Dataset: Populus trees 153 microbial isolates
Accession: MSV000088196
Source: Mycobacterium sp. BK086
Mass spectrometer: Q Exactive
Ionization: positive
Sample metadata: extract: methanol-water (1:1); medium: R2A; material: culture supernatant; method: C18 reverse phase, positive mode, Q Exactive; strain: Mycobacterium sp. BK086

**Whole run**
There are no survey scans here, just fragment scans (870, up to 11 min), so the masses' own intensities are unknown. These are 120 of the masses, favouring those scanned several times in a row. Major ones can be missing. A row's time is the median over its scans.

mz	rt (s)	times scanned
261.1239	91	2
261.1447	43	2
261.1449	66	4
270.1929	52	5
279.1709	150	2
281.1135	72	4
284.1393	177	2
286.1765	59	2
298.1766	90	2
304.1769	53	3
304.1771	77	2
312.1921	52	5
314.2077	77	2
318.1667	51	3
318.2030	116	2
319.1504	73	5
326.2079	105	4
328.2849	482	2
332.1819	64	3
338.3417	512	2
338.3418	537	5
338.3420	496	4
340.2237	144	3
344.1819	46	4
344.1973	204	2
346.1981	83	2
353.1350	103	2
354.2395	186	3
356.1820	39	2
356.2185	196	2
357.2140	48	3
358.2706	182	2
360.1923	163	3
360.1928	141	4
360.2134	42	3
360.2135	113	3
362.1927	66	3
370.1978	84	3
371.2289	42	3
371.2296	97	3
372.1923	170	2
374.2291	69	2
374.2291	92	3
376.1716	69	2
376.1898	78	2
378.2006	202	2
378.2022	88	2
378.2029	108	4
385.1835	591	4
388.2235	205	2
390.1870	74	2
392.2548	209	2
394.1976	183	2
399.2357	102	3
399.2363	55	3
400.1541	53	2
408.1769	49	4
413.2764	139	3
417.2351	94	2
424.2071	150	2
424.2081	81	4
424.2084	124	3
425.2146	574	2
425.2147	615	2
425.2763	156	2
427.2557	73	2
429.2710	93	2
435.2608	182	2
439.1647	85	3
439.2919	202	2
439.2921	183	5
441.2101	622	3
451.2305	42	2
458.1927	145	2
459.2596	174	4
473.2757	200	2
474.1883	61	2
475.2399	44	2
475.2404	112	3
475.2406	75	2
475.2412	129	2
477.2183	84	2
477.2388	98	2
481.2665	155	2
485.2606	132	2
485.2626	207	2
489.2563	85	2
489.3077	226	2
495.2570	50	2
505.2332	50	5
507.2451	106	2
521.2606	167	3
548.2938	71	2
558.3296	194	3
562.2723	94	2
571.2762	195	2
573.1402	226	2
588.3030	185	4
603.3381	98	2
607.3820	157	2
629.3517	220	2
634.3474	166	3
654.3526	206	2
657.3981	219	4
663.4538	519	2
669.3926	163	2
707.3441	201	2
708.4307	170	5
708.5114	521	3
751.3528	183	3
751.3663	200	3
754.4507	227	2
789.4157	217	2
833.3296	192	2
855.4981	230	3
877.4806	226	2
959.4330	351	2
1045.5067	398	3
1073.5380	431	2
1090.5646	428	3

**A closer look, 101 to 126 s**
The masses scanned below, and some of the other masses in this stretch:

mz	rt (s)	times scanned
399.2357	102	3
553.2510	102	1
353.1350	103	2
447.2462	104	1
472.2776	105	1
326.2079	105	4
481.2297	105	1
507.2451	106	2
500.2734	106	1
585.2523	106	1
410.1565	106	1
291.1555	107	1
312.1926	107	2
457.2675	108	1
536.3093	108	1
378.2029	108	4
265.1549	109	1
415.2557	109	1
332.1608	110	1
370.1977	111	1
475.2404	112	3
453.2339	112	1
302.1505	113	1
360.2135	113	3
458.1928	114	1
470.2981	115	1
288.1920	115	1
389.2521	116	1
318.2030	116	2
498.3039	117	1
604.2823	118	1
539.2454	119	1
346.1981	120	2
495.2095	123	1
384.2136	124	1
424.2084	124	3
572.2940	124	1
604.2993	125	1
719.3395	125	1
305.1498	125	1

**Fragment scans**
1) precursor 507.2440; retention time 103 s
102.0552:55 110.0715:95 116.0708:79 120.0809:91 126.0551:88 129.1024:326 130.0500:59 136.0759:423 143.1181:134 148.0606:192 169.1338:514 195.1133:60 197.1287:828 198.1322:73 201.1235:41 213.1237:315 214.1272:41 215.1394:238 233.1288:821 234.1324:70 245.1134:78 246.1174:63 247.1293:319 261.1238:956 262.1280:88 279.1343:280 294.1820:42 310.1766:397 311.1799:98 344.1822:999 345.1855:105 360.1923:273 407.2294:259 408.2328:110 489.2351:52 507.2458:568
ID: Ion C24H35N4O8+, likely [M+H]+ of C24H34N4O8; structure open. Likely class: Polypeptides.
Structure candidates for C24H34N4O8 [M+H]+, most likely first: CC(C)C(NC(=O)C1CCCN1C(=O)C(N)Cc1ccc(O)cc1)C(=O)NC(CCC(=O)O)C(=O)O (in silico), p=0.16; none of these, p=0.84
Fragment ions: m/z 507.2458 precursor; m/z 489.2351 C24H33N4O7+ (H2O lost); m/z 407.2294 C20H31N4O5+; m/z 360.1923 C19H26N3O4+; m/z 344.1822 C15H26N3O6+; m/z 310.1766 C15H24N3O4+; m/z 294.1820 C15H24N3O3+; m/z 279.1343 C14H19N2O4+; m/z 261.1238 C14H17N2O3+; m/z 247.1293 C10H19N2O5+; m/z 245.1134 C10H17N2O5+; m/z 233.1288 C13H17N2O2+; m/z 215.1394 C10H19N2O3+; m/z 213.1237 C10H17N2O3+; m/z 201.1235 C9H17N2O3+; m/z 197.1287 C10H17N2O2+; m/z 195.1133 C10H15N2O2+; m/z 169.1338 C9H17N2O+; m/z 148.0606 C5H10NO4+; m/z 143.1181 C7H15N2O+; m/z 136.0759 C8H10NO+; m/z 130.0500 C5H8NO3+; m/z 126.0551 C6H8NO2+; m/z 116.0708 C5H10NO2+; m/z 110.0715 C5H8N3+; m/z 102.0552 C4H8NO2+

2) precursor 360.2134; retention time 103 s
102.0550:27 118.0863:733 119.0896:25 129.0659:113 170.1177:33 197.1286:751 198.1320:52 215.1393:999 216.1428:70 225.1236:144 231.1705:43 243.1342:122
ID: Ion C16H30N3O6+, likely [M+H]+ of C16H29N3O6; structure open.
Structure candidates for C16H29N3O6 [M+H]+, most likely first: Glu-Leu-Val, CC(C)CC(NC(=O)C(N)CCC(=O)O)C(=O)NC(C(=O)O)C(C)C, p=0.20; Glu-Ile-Val, CCC(C)C(NC(=O)C(N)CCC(=O)O)C(=O)NC(C(=O)O)C(C)C, p=0.07; none of these, p=0.73
Fragment ions: m/z 243.1342 C11H19N2O4+; m/z 231.1705 C11H23N2O3+; m/z 225.1236 C11H17N2O3+; m/z 215.1393 C10H19N2O3+; m/z 197.1286 C10H17N2O2+; m/z 129.0659 C5H9N2O2+; m/z 118.0863 C5H12NO2+

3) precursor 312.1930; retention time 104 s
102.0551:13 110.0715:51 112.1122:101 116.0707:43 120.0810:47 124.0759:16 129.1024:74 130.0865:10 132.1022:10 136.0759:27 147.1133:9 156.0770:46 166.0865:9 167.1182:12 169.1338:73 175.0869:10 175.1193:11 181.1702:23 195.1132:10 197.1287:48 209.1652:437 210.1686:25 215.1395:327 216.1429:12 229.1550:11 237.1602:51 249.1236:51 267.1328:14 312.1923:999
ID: Ion C15H26N3O4+, likely [M+H]+ of C15H25N3O4; structure open.
Fragment ions: m/z 312.1923 precursor; m/z 249.1236 C13H17N2O3+; m/z 237.1602 C13H21N2O2+ (C2H5NO2 lost); m/z 215.1395 C10H19N2O3+ (C5H7NO lost); m/z 209.1652 C12H21N2O+; m/z 197.1287 C10H17N2O2+; m/z 181.1702 C11H21N2+; m/z 169.1338 C9H17N2O+; m/z 156.0770 C6H10N3O2+; m/z 136.0759 C8H10NO+; m/z 116.0707 C5H10NO2+; m/z 112.1122 C7H14N+; m/z 110.0715 C5H8N3+

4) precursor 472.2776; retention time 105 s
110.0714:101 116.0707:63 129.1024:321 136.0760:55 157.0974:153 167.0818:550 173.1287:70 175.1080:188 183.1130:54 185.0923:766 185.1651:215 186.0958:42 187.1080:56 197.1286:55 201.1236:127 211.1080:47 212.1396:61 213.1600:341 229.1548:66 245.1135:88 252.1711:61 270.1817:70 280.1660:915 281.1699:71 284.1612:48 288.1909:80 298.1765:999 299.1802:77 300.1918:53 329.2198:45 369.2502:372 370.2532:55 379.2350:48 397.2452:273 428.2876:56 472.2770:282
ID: Ion C21H38N5O7+, likely [M+H]+ of C21H37N5O7; structure open.
Fragment ions: m/z 472.2770 precursor; m/z 428.2876 C20H38N5O5+ (CO2 lost); m/z 397.2452 C19H33N4O5+ (C2H5NO2 lost); m/z 379.2350 C19H31N4O4+ (C2H7NO3 lost); m/z 369.2502 C18H33N4O4+; m/z 300.1918 C14H26N3O4+; m/z 298.1765 C14H24N3O4+; m/z 288.1909 C13H26N3O4+; m/z 284.1612 C13H22N3O4+; m/z 280.1660 C14H22N3O3+; m/z 270.1817 C13H24N3O3+; m/z 252.1711 C13H22N3O2+; m/z 245.1135 C10H17N2O5+; m/z 229.1548 C11H21N2O3+; m/z 213.1600 C11H21N2O2+; m/z 212.1396 C10H18N3O2+; m/z 211.1080 C10H15N2O3+; m/z 201.1236 C9H17N2O3+; m/z 197.1286 C10H17N2O2+; m/z 187.1080 C8H15N2O3+; m/z 185.1651 C10H21N2O+; m/z 185.0923 C8H13N2O3+; m/z 183.1130 C9H15N2O2+; m/z 175.1080 C7H15N2O3+; m/z 173.1287 C8H17N2O2+; m/z 167.0818 C8H11N2O2+; m/z 157.0974 C7H13N2O2+; m/z 136.0760 C8H10NO+; m/z 116.0707 C5H10NO2+; m/z 110.0714 C5H8N3+

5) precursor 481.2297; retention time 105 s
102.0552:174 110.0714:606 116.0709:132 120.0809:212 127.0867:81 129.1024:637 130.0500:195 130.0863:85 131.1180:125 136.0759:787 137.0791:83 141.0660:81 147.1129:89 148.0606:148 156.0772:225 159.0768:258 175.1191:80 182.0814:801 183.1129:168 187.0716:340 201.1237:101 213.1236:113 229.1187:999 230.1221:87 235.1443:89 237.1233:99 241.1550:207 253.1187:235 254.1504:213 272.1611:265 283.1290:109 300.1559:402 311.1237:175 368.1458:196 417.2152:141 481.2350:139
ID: Ion C22H33N4O8+, likely [M+H]+ of C22H32N4O8; structure open. Likely class: Polypeptides.
Fragment ions: m/z 481.2350 precursor; m/z 417.2152 C21H29N4O5+ (CH2O2 + H2O lost); m/z 368.1458 C16H22N3O7+; m/z 311.1237 C14H19N2O6+; m/z 300.1559 C13H22N3O5+; m/z 283.1290 C13H19N2O5+; m/z 272.1611 C12H22N3O4+; m/z 254.1504 C12H20N3O3+; m/z 253.1187 C12H17N2O4+; m/z 241.1550 C12H21N2O3+; m/z 237.1233 C12H17N2O3+; m/z 235.1443 C13H19N2O2+; m/z 229.1187 C10H17N2O4+; m/z 213.1236 C10H17N2O3+; m/z 201.1237 C9H17N2O3+; m/z 187.0716 C7H11N2O4+; m/z 183.1129 C9H15N2O2+; m/z 182.0814 C9H12NO3+; m/z 175.1191 C6H15N4O2+; m/z 159.0768 C6H11N2O3+; m/z 156.0772 C6H10N3O2+; m/z 148.0606 C5H10NO4+; m/z 147.1129 C6H15N2O2+; m/z 141.0660 C6H9N2O2+; m/z 136.0759 C8H10NO+; m/z 131.1180 C6H15N2O+; m/z 130.0863 C6H12NO2+; m/z 130.0500 C5H8NO3+; m/z 127.0867 C6H11N2O+; m/z 116.0709 C5H10NO2+; m/z 110.0714 C5H8N3+; m/z 102.0552 C4H8NO2+

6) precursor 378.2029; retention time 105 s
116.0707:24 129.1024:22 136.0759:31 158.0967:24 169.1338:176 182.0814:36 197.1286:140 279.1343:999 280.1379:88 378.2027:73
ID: [M+H]+ of C19H27N3O5; a weak lead is Val-Pro-Tyr, CC(C)C(N)C(=O)N1CCCC1C(=O)NC(Cc1ccc(O)cc1)C(=O)O or something close to it. Likely class: Carboxylic acids and derivatives.
Fragment ions: m/z 378.2027 precursor; m/z 279.1343 C14H19N2O4+ (C5H9NO lost); m/z 197.1286 C10H17N2O2+; m/z 169.1338 C9H17N2O+

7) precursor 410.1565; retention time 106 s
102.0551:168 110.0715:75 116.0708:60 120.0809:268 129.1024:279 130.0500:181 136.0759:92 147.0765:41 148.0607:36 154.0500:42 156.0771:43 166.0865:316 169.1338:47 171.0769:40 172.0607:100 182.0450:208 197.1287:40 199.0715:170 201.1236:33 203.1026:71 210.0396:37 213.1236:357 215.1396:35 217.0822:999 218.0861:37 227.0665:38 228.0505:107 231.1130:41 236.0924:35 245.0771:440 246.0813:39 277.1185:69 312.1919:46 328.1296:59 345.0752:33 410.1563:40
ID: Ion C18H24N3O8+, likely [M+H]+ of C18H23N3O8; structure open.
Structure candidates for C18H23N3O8 [M+H]+, most likely first: Asp-Glu-Phe, NC(CC(=O)O)C(=O)NC(CCC(=O)O)C(=O)NC(Cc1ccccc1)C(=O)O, p=0.46; none of these, p=0.54
Fragment ions: m/z 410.1563 precursor; m/z 328.1296 C17H18N3O4+; m/z 277.1185 C14H17N2O4+; m/z 245.0771 C9H13N2O6+; m/z 231.1130 C13H15N2O2+; m/z 228.0505 C9H10NO6+; m/z 217.0822 C8H13N2O5+; m/z 213.1236 C10H17N2O3+; m/z 203.1026 C8H15N2O4+; m/z 199.0715 C8H11N2O4+; m/z 197.1287 C10H17N2O2+; m/z 182.0450 C8H8NO4+; m/z 172.0607 C7H10NO4+; m/z 169.1338 C9H17N2O+; m/z 166.0865 C9H12NO2+; m/z 156.0771 C6H10N3O2+; m/z 154.0500 C7H8NO3+; m/z 147.0765 C5H11N2O3+; m/z 136.0759 C8H10NO+; m/z 130.0500 C5H8NO3+; m/z 116.0708 C5H10NO2+; m/z 110.0715 C5H8N3+; m/z 102.0551 C4H8NO2+

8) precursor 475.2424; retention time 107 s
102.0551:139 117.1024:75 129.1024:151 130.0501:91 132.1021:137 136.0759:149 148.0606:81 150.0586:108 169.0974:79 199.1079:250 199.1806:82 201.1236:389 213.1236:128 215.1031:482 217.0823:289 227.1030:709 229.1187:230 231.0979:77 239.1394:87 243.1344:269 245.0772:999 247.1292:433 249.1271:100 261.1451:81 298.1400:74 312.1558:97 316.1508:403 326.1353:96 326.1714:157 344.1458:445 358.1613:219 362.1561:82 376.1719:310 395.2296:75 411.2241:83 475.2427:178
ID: Tentative composition C20H35N4O9+. This scan alone may not settle the call.
Fragment ions: m/z 475.2427 precursor; m/z 411.2241 C19H31N4O6+ (CH2O2 + H2O lost); m/z 395.2296 C19H31N4O5+ (CH4O4 lost); m/z 376.1719 C15H26N3O8+ (C5H9NO lost); m/z 362.1561 C14H24N3O8+; m/z 358.1613 C15H24N3O7+; m/z 344.1458 C14H22N3O7+; m/z 326.1714 C15H24N3O5+; m/z 326.1353 C14H20N3O6+; m/z 316.1508 C13H22N3O6+; m/z 312.1558 C14H22N3O5+; m/z 298.1400 C13H20N3O5+; m/z 261.1451 C11H21N2O5+; m/z 249.1271 C18H17O+; m/z 247.1292 C10H19N2O5+; m/z 245.0772 C9H13N2O6+; m/z 243.1344 C11H19N2O4+; m/z 239.1394 C12H19N2O3+; m/z 231.0979 C9H15N2O5+; m/z 229.1187 C10H17N2O4+; m/z 227.1030 C10H15N2O4+; m/z 217.0823 C8H13N2O5+; m/z 215.1031 C9H15N2O4+; m/z 213.1236 C10H17N2O3+; m/z 201.1236 C9H17N2O3+; m/z 199.1806 C11H23N2O+; m/z 199.1079 C9H15N2O3+; m/z 169.0974 C8H13N2O2+; m/z 148.0606 C5H10NO4+; m/z 136.0759 C8H10NO+; m/z 132.1021 C6H14NO2+; m/z 130.0501 C5H8NO3+; m/z 117.1024 C5H13N2O+; m/z 102.0551 C4H8NO2+

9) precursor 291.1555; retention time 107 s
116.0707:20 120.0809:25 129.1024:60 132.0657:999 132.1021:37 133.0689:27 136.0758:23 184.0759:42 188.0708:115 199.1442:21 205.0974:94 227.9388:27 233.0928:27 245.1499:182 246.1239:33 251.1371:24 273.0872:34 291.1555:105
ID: Ion C12H23N2O6+, likely [M+H]+ of C12H22N2O6; structure open. Likely class: Carboxylic acids and derivatives.
Fragment ions: m/z 291.1555 precursor; m/z 245.1499 C11H21N2O4+ (CH2O2 lost); m/z 205.0974 C11H13N2O2+; m/z 188.0708 C11H10NO2+; m/z 132.0657 C5H10NO3+

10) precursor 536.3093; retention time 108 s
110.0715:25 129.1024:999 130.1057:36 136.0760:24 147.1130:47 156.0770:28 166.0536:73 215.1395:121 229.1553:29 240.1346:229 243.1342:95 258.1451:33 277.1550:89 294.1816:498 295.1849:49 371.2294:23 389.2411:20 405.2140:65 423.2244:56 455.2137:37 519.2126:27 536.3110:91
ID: Ion C26H42N5O7+, likely [M+H]+ of C26H41N5O7; structure open.
Fragment ions: m/z 536.3110 precursor; m/z 423.2244 C20H31N4O6+; m/z 405.2140 C20H29N4O5+; m/z 294.1816 C15H24N3O3+; m/z 277.1550 C15H21N2O3+; m/z 243.1342 C11H19N2O4+; m/z 240.1346 C11H18N3O3+; m/z 215.1395 C10H19N2O3+; m/z 147.1130 C6H15N2O2+

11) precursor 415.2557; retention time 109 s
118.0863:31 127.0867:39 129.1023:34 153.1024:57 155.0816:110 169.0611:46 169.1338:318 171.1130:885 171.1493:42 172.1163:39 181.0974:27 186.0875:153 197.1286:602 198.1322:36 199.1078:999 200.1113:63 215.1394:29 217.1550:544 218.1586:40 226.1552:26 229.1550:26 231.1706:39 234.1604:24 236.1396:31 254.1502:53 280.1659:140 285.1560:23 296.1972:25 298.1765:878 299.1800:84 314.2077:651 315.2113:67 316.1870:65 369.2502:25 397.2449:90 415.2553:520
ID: Ion C19H35N4O6+, likely [M+H]+ of C19H34N4O6; structure open. Likely class: Polypeptides.
Structure candidates for C19H34N4O6 [M+H]+, most likely first: CC(C)C(NC(=O)C(NC(=O)C1CCCN1C(=O)C(N)C(C)O)C(C)C)C(=O)O (in silico), p=0.18; none of these, p=0.82
Fragment ions: m/z 415.2553 precursor; m/z 397.2449 C19H33N4O5+ (H2O lost); m/z 316.1870 C14H26N3O5+ (C5H9NO lost); m/z 314.2077 C15H28N3O4+; m/z 298.1765 C14H24N3O4+; m/z 280.1659 C14H22N3O3+; m/z 254.1502 C12H20N3O3+; m/z 217.1550 C10H21N2O3+; m/z 199.1078 C9H15N2O3+; m/z 197.1286 C10H17N2O2+; m/z 186.0875 C7H12N3O3+; m/z 171.1493 C9H19N2O+; m/z 171.1130 C8H15N2O2+; m/z 169.1338 C9H17N2O+; m/z 169.0611 C7H9N2O3+; m/z 155.0816 C7H11N2O2+; m/z 153.1024 C8H13N2O+

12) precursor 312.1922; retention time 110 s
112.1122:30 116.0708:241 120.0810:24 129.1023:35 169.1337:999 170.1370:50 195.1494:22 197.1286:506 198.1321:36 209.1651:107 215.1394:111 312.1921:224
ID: The ion is C15H26N3O4+. Likely class: Carboxylic acids and derivatives.
Fragment ions: m/z 312.1921 precursor; m/z 215.1394 C10H19N2O3+ (C5H7NO lost); m/z 209.1651 C12H21N2O+; m/z 197.1286 C10H17N2O2+; m/z 169.1337 C9H17N2O+; m/z 116.0708 C5H10NO2+

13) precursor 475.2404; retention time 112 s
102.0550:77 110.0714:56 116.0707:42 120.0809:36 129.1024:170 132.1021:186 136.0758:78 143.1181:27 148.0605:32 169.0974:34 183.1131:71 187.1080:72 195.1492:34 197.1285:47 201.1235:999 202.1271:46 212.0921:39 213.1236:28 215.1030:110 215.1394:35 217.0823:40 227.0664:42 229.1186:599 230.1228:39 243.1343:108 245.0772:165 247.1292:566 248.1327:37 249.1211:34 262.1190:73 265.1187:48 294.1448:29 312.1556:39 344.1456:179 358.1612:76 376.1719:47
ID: Ion C20H35N4O9+, likely [M+H]+ of C20H34N4O9; structure open. This scan alone may not settle the call.
Fragment ions: m/z 376.1719 C15H26N3O8+ (C5H9NO lost); m/z 358.1612 C15H24N3O7+; m/z 344.1456 C14H22N3O7+; m/z 265.1187 C13H17N2O4+; m/z 247.1292 C10H19N2O5+; m/z 245.0772 C9H13N2O6+; m/z 243.1343 C11H19N2O4+; m/z 229.1186 C10H17N2O4+; m/z 227.0664 C9H11N2O5+; m/z 217.0823 C8H13N2O5+; m/z 215.1030 C9H15N2O4+; m/z 201.1235 C9H17N2O3+; m/z 197.1285 C10H17N2O2+; m/z 187.1080 C8H15N2O3+; m/z 183.1131 C9H15N2O2+; m/z 136.0758 C8H10NO+; m/z 132.1021 C6H14NO2+; m/z 116.0707 C5H10NO2+; m/z 110.0714 C5H8N3+; m/z 102.0550 C4H8NO2+

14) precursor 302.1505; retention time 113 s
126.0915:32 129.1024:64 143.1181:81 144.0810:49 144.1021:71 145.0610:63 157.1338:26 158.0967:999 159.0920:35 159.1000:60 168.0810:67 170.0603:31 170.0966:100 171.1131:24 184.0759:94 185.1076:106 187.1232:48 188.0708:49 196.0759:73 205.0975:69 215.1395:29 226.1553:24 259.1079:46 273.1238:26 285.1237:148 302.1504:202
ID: Ion C16H20N3O3+, likely [M+H]+ of C16H19N3O3; structure open.
Structure candidates for C16H19N3O3 [M+H]+, most likely first: CC(NC(=O)C1Cc2c([nH]c3ccccc23)C(C)N1)C(=O)O (in silico), p=0.16; none of these, p=0.84
Fragment ions: m/z 302.1504 precursor; m/z 285.1237 C16H17N2O3+ (NH3 lost); m/z 259.1079 C14H15N2O3+ (C2H5N lost); m/z 205.0975 C11H13N2O2+ (C5H7NO lost); m/z 196.0759 C13H10NO+; m/z 188.0708 C11H10NO2+; m/z 187.1232 C12H15N2+; m/z 185.1076 C12H13N2+; m/z 184.0759 C12H10NO+; m/z 170.0966 C12H12N+; m/z 168.0810 C12H10N+; m/z 158.0967 C11H12N+; m/z 145.0610 C5H9N2O3+; m/z 144.1021 C7H14NO2+; m/z 144.0810 C10H10N+; m/z 143.1181 C7H15N2O+

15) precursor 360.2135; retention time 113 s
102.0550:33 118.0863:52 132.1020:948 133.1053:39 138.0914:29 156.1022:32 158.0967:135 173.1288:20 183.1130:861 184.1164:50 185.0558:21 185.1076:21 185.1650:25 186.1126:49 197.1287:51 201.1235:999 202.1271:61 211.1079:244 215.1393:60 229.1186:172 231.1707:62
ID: [M+H]+ of C16H29N3O6; a weak lead is Glu-Val-Leu, CC(C)CC(NC(=O)C(NC(=O)C(N)CCC(=O)O)C(C)C)C(=O)O or something close to it.
Fragment ions: m/z 231.1707 C11H23N2O3+; m/z 229.1186 C10H17N2O4+; m/z 215.1393 C10H19N2O3+; m/z 211.1079 C10H15N2O3+; m/z 201.1235 C9H17N2O3+; m/z 197.1287 C10H17N2O2+; m/z 186.1126 C9H16NO3+; m/z 183.1130 C9H15N2O2+; m/z 158.0967 C11H12N+; m/z 132.1020 C6H14NO2+; m/z 118.0863 C5H12NO2+

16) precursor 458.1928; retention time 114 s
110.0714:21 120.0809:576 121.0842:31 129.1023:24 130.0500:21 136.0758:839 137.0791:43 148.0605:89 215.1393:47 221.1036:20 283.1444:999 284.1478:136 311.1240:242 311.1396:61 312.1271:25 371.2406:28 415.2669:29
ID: Ion C23H28N3O7+, likely [M+H]+ of C23H27N3O7; structure open.
Structure candidates for C23H27N3O7 [M+H]+, most likely first: Phe-Tyr-Glu, NC(Cc1ccccc1)C(=O)NC(Cc1ccc(O)cc1)C(=O)NC(CCC(=O)O)C(=O)O, p=0.47; Tyr-Phe-Glu, NC(Cc1ccc(O)cc1)C(=O)NC(Cc1ccccc1)C(=O)NC(CCC(=O)O)C(=O)O, p=0.04; none of these, p=0.49
Fragment ions: m/z 311.1396 C18H19N2O3+; m/z 311.1240 C14H19N2O6+; m/z 283.1444 C17H19N2O2+; m/z 215.1393 C10H19N2O3+; m/z 148.0605 C5H10NO4+; m/z 136.0758 C8H10NO+

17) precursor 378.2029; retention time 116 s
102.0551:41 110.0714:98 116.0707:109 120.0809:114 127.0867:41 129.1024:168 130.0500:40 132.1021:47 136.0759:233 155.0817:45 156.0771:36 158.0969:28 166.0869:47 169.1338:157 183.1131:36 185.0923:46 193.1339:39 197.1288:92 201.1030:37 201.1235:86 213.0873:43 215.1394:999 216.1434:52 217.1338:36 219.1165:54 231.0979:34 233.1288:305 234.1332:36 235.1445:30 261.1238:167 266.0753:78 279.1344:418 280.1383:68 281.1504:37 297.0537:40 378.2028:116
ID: Ion C19H28N3O5+, likely [M+H]+ of C19H27N3O5; structure open.
Fragment ions: m/z 378.2028 precursor; m/z 279.1344 C14H19N2O4+ (C5H9NO lost); m/z 261.1238 C14H17N2O3+; m/z 233.1288 C13H17N2O2+; m/z 219.1165 C17H15+; m/z 215.1394 C10H19N2O3+; m/z 213.0873 C9H13N2O4+; m/z 201.1235 C9H17N2O3+; m/z 197.1288 C10H17N2O2+; m/z 185.0923 C8H13N2O3+; m/z 169.1338 C9H17N2O+; m/z 166.0869 C9H12NO2+; m/z 155.0817 C7H11N2O2+; m/z 136.0759 C8H10NO+; m/z 132.1021 C6H14NO2+; m/z 130.0500 C5H8NO3+; m/z 127.0867 C6H11N2O+; m/z 116.0707 C5H10NO2+; m/z 110.0714 C5H8N3+; m/z 102.0551 C4H8NO2+

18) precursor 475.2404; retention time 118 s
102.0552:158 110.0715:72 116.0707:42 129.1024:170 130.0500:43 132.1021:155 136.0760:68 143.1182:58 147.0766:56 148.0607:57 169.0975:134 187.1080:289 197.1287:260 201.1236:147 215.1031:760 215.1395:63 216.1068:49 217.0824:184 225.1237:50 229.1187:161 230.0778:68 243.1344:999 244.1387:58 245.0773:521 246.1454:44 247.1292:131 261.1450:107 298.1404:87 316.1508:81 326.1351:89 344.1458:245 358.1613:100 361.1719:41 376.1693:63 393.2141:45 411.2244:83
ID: Ion C20H35N4O9+, likely [M+H]+ of C20H34N4O9; structure open.
Fragment ions: m/z 411.2244 C19H31N4O6+ (CH2O2 + H2O lost); m/z 393.2141 C19H29N4O5+; m/z 361.1719 C14H25N4O7+; m/z 358.1613 C15H24N3O7+; m/z 344.1458 C14H22N3O7+; m/z 326.1351 C14H20N3O6+; m/z 316.1508 C13H22N3O6+; m/z 298.1404 C13H20N3O5+; m/z 261.1450 C11H21N2O5+; m/z 247.1292 C10H19N2O5+; m/z 246.1454 C10H20N3O4+; m/z 245.0773 C9H13N2O6+; m/z 243.1344 C11H19N2O4+; m/z 230.0778 C8H12N3O5+; m/z 229.1187 C10H17N2O4+; m/z 225.1237 C11H17N2O3+; m/z 217.0824 C8H13N2O5+; m/z 215.1395 C10H19N2O3+; m/z 215.1031 C9H15N2O4+; m/z 201.1236 C9H17N2O3+; m/z 197.1287 C10H17N2O2+; m/z 187.1080 C8H15N2O3+; m/z 169.0975 C8H13N2O2+; m/z 148.0607 C5H10NO4+; m/z 147.0766 C5H11N2O3+; m/z 143.1182 C7H15N2O+; m/z 136.0760 C8H10NO+; m/z 132.1021 C6H14NO2+; m/z 130.0500 C5H8NO3+; m/z 116.0707 C5H10NO2+; m/z 110.0715 C5H8N3+; m/z 102.0552 C4H8NO2+

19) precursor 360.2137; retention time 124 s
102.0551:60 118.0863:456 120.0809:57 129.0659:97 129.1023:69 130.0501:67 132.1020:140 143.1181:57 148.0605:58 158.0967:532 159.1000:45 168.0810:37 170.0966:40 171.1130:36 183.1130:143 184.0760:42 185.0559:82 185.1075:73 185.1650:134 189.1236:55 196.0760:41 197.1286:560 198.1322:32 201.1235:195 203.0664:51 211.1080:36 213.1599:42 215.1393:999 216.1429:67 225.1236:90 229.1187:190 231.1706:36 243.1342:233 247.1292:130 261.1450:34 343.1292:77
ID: Ion C16H30N3O6+, likely [M+H]+ of C16H29N3O6; structure open.
Fragment ions: m/z 247.1292 C10H19N2O5+; m/z 243.1342 C11H19N2O4+; m/z 229.1187 C10H17N2O4+; m/z 225.1236 C11H17N2O3+; m/z 215.1393 C10H19N2O3+; m/z 213.1599 C11H21N2O2+; m/z 203.0664 C7H11N2O5+; m/z 201.1235 C9H17N2O3+; m/z 197.1286 C10H17N2O2+; m/z 196.0760 C13H10NO+; m/z 189.1236 C8H17N2O3+; m/z 185.1650 C10H21N2O+; m/z 185.1075 C12H13N2+; m/z 185.0559 C7H9N2O4+; m/z 184.0760 C12H10NO+; m/z 183.1130 C9H15N2O2+; m/z 170.0966 C12H12N+; m/z 158.0967 C11H12N+; m/z 148.0605 C5H10NO4+; m/z 143.1181 C7H15N2O+; m/z 132.1020 C6H14NO2+; m/z 130.0501 C5H8NO3+; m/z 129.0659 C5H9N2O2+; m/z 118.0863 C5H12NO2+; m/z 102.0551 C4H8NO2+

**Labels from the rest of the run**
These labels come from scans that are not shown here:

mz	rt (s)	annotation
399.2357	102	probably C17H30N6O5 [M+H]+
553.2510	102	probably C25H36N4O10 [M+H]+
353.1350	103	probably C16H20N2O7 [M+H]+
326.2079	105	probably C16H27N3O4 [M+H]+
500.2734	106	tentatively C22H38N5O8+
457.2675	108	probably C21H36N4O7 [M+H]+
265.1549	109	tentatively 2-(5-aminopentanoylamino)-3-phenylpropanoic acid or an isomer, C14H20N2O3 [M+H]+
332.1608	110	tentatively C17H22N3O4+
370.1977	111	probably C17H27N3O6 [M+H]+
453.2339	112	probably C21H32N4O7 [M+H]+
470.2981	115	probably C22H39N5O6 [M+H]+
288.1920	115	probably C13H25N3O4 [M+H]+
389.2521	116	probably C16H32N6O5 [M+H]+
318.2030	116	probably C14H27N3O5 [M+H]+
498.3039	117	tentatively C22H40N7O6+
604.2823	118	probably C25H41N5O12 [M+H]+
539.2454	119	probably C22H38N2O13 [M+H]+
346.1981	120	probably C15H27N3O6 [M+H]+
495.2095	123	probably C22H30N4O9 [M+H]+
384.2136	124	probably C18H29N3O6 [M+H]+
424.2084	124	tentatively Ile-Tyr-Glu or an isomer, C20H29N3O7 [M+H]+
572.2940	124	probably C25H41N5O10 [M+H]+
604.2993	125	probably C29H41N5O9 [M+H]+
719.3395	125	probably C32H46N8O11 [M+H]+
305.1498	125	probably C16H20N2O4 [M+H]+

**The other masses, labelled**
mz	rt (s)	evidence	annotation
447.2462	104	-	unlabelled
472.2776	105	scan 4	probably C21H37N5O7 [M+H]+
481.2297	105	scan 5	probably C22H32N4O8 [M+H]+
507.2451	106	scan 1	probably C24H34N4O8 [M+H]+
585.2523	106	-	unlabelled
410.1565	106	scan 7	probably C18H23N3O8 [M+H]+
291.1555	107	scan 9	probably C12H22N2O6 [M+H]+
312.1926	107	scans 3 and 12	probably C15H25N3O4 [M+H]+
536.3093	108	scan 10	probably C26H41N5O7 [M+H]+
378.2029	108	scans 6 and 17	tentatively Val-Pro-Tyr or an isomer, C19H27N3O5 [M+H]+
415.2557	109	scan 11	probably C19H34N4O6 [M+H]+
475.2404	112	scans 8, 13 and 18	probably C20H34N4O9 [M+H]+
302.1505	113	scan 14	probably C16H19N3O3 [M+H]+
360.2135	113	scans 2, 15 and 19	tentatively Glu-Val-Leu or an isomer, C16H29N3O6 [M+H]+
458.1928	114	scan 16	probably C23H27N3O7 [M+H]+